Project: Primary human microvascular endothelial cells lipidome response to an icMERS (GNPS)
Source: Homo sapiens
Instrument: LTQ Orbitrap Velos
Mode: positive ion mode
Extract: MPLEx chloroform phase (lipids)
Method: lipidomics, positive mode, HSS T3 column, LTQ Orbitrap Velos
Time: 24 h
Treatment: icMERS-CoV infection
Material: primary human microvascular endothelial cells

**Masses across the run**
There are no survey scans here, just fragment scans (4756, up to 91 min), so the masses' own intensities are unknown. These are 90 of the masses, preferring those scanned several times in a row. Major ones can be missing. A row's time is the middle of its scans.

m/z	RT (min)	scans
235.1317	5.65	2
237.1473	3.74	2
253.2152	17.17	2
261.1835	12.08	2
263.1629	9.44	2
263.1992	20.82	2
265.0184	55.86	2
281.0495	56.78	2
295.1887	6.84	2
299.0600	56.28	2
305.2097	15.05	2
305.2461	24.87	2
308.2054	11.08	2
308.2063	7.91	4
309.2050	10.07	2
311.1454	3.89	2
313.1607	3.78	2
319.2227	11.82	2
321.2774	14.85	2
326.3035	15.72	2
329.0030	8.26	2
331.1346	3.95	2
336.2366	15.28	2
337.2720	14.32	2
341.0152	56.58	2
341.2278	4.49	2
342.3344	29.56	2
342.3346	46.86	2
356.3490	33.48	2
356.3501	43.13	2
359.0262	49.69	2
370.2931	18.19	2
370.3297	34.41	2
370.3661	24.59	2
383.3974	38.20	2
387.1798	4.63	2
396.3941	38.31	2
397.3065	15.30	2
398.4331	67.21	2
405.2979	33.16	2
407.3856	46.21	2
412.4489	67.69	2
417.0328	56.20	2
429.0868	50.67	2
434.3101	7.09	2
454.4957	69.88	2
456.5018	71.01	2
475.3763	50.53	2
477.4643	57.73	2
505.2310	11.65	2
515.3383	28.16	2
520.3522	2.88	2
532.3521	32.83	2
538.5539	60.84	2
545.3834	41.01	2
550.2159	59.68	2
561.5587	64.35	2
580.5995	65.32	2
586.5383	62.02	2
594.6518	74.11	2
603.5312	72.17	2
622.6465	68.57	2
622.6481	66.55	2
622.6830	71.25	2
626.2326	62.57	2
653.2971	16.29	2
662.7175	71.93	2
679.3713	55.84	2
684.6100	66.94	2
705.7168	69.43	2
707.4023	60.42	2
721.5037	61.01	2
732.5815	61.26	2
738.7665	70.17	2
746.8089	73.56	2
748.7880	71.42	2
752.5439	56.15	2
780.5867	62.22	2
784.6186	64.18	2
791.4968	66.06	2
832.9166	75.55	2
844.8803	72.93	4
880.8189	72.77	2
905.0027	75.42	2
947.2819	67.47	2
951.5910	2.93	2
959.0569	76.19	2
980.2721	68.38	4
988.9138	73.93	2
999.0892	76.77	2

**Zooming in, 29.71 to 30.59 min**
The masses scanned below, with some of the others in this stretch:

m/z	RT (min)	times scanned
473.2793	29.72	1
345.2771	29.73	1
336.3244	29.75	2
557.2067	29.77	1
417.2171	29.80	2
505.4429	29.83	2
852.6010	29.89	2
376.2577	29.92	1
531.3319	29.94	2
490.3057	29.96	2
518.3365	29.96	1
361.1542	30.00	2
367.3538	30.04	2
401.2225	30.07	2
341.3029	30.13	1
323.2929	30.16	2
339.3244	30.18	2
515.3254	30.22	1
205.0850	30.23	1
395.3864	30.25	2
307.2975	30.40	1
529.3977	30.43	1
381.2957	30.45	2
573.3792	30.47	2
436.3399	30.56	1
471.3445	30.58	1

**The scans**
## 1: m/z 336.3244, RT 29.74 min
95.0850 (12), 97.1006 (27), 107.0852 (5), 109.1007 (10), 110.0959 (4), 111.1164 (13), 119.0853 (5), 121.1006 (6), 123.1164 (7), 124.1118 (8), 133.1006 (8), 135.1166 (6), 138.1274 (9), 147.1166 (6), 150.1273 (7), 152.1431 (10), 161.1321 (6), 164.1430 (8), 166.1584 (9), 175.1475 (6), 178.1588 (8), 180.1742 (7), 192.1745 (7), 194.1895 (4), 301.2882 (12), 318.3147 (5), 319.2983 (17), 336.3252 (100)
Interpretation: A weak lead: FA 22:2 amide, C22H41NO, [M+H]+.
Annotated peaks:
- 95.0850: C7H11+
- 97.1006: C7H13+
- 107.0852: C8H11+
- 109.1007: C8H13+
- 110.0959: C7H12N+
- 111.1164: C8H15+
- 119.0853: C9H11+
- 121.1006: C9H13+
- 123.1164: C9H15+
- 124.1118: C8H14N+
- 133.1006: C10H13+
- 135.1166: C10H15+
- 138.1274: C9H16N+
- 147.1166: C11H15+
- 150.1273: C10H16N+
- 152.1431: C10H18N+
- 161.1321: C12H17+
- 164.1430: C11H18N+
- 166.1584: C11H20N+
- 175.1475: C13H19+
- 178.1588: C12H20N+
- 180.1742: C12H22N+
- 192.1745: C13H22N+
- 194.1895: C13H24N+
- 301.2882: C22H37+
- 318.3147: C22H40N+
- 319.2983: C22H39O+
- 336.3252: C22H42NO+ (precursor)

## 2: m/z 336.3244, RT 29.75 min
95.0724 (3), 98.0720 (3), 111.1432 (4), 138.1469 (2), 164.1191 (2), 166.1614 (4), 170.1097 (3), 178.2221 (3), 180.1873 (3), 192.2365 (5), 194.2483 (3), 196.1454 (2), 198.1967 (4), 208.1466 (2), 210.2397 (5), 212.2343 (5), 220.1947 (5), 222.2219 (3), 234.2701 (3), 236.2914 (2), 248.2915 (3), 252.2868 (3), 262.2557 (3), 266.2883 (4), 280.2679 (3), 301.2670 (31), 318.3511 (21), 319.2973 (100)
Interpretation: Best ion formula, uncertain: C22H42NO+.
Annotated peaks:
- 319.2973: C22H39O+

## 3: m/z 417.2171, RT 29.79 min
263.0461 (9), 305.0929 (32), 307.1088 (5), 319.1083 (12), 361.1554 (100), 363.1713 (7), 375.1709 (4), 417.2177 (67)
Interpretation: Precursor loses C4H8 to 361.1554. Tentative formulas, best first: C24H34O4P+ 0.49.

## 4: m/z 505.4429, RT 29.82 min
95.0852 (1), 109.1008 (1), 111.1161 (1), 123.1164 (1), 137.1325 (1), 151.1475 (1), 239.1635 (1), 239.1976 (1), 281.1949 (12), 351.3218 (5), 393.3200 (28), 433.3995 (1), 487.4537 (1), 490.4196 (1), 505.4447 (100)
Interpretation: Low-mass fragments fit 109.1008 C8H13+. Tentative formulas, best first: C29H61O6+ 0.39.

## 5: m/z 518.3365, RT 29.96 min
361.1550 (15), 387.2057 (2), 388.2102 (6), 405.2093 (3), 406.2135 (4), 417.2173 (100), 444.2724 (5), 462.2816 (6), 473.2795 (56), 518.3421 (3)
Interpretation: Precursor loses C2H7N to 473.2795. Tentative formulas, best first: C30H49NO4P+ 0.76. The first would be C30H48NO4P as [M+H]+. Assuming C30H49NO4P+: assigned ions: 473.2795 C28H42O4P+, 417.2173 C24H34O4P+, 361.1550 C20H26O4P+.

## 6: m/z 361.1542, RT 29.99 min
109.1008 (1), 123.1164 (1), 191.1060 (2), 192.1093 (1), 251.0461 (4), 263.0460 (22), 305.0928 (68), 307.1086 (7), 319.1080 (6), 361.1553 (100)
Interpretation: Tentatively nadifloxacin, CC1CCc2c(N3CCC(O)CC3)c(F)cc3c(=O)c(C(=O)O)cn1c23 or a related isomer (C19H21FN2O4, [M+H]+). This scan alone may not settle the call.
Ranked candidates for C19H21FN2O4 [M+H]+:
- nadifloxacin, CC1CCc2c(N3CCC(O)CC3)c(F)cc3c(=O)c(C(=O)O)cn1c23: 0.36
- something else: 0.64
Annotated peaks:
- 251.0461: C11H8FN2O4+
- 263.0460: C12H8FN2O4+
- 305.0928: C15H14FN2O4+
- 307.1086: C15H16FN2O4+
- 319.1080: C16H16FN2O4+
- 361.1553: C19H22FN2O4+ (precursor)

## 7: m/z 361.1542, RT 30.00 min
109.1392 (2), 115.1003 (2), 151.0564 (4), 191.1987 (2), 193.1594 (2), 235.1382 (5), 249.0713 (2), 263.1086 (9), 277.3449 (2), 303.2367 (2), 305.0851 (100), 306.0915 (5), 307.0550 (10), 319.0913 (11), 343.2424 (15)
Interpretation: Best ion formula, uncertain: C19H22FN2O4+. This scan alone may not settle the call. Much of the strong signal is not assigned to this ion.

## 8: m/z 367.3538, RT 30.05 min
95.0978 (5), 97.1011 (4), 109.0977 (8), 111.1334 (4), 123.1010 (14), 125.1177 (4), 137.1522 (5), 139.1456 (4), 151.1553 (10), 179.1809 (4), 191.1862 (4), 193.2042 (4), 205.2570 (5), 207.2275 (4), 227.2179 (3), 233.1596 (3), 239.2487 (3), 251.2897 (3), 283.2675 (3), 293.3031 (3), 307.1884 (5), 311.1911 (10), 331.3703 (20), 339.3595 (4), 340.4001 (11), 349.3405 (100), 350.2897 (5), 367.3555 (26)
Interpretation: Best ion formula, uncertain: C24H47O2+. This scan alone may not settle the call.

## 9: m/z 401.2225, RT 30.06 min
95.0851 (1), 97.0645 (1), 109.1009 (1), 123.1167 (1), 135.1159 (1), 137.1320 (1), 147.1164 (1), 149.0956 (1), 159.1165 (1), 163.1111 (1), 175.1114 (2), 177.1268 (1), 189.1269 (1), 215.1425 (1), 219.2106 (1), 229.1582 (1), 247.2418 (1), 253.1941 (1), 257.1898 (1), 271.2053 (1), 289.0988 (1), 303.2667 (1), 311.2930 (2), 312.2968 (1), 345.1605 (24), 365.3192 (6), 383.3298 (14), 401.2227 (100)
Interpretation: Precursor loses C4H8 to 345.1605. Low-mass fragments fit 95.0851 C7H11+.

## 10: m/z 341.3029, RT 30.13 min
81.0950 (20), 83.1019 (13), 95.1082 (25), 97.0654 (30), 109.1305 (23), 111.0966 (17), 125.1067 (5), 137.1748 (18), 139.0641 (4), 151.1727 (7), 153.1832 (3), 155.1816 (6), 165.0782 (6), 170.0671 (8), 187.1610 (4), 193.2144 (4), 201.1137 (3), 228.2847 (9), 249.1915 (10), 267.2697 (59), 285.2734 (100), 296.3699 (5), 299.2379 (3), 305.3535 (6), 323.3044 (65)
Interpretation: Ion formula C21H41O3+; adduct and structure open. This scan alone may not settle the call.

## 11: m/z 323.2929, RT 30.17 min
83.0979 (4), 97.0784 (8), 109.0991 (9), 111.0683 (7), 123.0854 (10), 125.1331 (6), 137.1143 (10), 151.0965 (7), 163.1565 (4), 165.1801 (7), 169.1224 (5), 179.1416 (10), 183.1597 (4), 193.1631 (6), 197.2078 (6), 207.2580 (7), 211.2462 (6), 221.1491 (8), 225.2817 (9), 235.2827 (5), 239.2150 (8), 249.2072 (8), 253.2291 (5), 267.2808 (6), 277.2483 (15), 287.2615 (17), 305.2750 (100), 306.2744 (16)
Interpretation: Ion formula C21H39O2+; adduct and structure open. This scan alone may not settle the call. Much of the strong signal is not assigned to this ion.

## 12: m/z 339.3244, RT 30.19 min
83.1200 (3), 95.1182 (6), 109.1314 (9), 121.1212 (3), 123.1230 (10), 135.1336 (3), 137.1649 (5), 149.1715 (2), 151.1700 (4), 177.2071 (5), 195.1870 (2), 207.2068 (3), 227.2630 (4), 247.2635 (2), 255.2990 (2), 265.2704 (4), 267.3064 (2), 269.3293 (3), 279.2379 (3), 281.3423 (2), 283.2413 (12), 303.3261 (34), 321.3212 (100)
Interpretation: Best ion formula, uncertain: C22H43O2+.

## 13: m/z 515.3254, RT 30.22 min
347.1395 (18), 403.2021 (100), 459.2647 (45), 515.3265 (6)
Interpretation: Likely formula C31H47O4P ([M+H]+, ion C31H48O4P+).
Annotated peaks:
- 347.1395: C19H24O4P+
- 403.2021: C23H32O4P+
- 459.2647: C27H40O4P+
- 515.3265: C31H48O4P+ (precursor)

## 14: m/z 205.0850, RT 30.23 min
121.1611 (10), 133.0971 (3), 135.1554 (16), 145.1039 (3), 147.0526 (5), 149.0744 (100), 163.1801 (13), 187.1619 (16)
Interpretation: Best ion formula, uncertain: C12H13O3+. This scan alone may not settle the call. Much of the strong signal is not assigned to this ion.

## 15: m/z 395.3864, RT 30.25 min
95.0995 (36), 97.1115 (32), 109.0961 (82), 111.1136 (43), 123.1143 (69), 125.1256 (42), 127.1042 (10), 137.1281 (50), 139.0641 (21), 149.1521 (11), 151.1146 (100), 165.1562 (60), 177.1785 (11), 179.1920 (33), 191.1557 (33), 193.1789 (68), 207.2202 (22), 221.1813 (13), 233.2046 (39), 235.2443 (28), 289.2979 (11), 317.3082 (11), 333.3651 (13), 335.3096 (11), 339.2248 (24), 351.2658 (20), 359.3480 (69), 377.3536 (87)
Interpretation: Ion formula C26H51O2+; adduct and structure open. This scan alone may not settle the call. Much of the strong signal is not assigned to this ion.

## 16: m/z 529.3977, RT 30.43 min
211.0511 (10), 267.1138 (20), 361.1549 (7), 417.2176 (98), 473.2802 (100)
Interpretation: Ion formula C32H53N2O4+; adduct and structure open. Another ion of the same compound would help confirm this. Much of the strong signal is not assigned to this ion.

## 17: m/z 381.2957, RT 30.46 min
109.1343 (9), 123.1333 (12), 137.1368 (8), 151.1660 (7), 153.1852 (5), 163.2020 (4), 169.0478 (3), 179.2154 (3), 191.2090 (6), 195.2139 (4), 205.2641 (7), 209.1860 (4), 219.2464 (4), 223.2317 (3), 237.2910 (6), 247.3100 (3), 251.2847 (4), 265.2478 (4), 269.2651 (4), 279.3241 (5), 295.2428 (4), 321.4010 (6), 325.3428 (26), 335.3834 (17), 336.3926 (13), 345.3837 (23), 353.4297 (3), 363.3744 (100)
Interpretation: Best ion formula, uncertain: C21H42NaO4+. This scan alone may not settle the call.

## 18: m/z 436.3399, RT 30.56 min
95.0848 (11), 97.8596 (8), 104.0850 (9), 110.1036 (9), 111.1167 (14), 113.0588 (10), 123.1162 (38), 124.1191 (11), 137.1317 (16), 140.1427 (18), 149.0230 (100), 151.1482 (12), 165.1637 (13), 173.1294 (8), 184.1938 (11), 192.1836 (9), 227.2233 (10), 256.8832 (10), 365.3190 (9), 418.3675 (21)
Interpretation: Best ion formula, uncertain: C26H46NO4+.
Annotated peaks:
- 95.0848: C7H11+
- 111.1167: C8H15+
- 113.0588: C6H9O2+
- 123.1162: C9H15+
- 137.1317: C10H17+
- 149.0230: C8H5O3+
- 151.1482: C11H19+
- 165.1637: C12H21+

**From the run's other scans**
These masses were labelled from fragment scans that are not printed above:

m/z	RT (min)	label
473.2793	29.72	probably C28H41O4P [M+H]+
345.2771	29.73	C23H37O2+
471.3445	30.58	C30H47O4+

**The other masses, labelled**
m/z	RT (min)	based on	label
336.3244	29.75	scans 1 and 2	tentatively FA 22:2 amide, C22H41NO [M+H]+, usually a lab contaminant
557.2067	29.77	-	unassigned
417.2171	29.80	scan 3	unassigned
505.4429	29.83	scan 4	unassigned
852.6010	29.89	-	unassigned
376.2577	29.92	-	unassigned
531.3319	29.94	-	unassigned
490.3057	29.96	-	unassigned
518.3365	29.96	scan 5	unassigned
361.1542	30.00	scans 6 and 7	tentatively nadifloxacin or an isomer, C19H21FN2O4 [M+H]+
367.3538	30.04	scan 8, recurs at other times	tentatively C24H47O2+ (perhaps background, or a peak's tail)
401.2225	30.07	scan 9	unassigned
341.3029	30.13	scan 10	probably C21H41O3+
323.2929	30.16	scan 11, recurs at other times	probably C21H39O2+ (the spectrum may be mixed) (perhaps background, or a peak's tail)
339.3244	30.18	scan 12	tentatively C22H43O2+
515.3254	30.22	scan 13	probably C31H47O4P [M+H]+
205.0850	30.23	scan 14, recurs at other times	tentatively C12H13O3+ (the spectrum may be mixed) (perhaps background, or a peak's tail)
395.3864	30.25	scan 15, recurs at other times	probably C26H51O2+ (the spectrum may be mixed) (perhaps background, or a peak's tail)
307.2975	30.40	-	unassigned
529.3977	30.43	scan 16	probably C32H53N2O4+ (the spectrum may be mixed)
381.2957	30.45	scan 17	tentatively C21H42NaO4+
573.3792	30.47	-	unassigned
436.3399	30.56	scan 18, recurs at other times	tentatively C26H46NO4+ (perhaps background, or a peak's tail)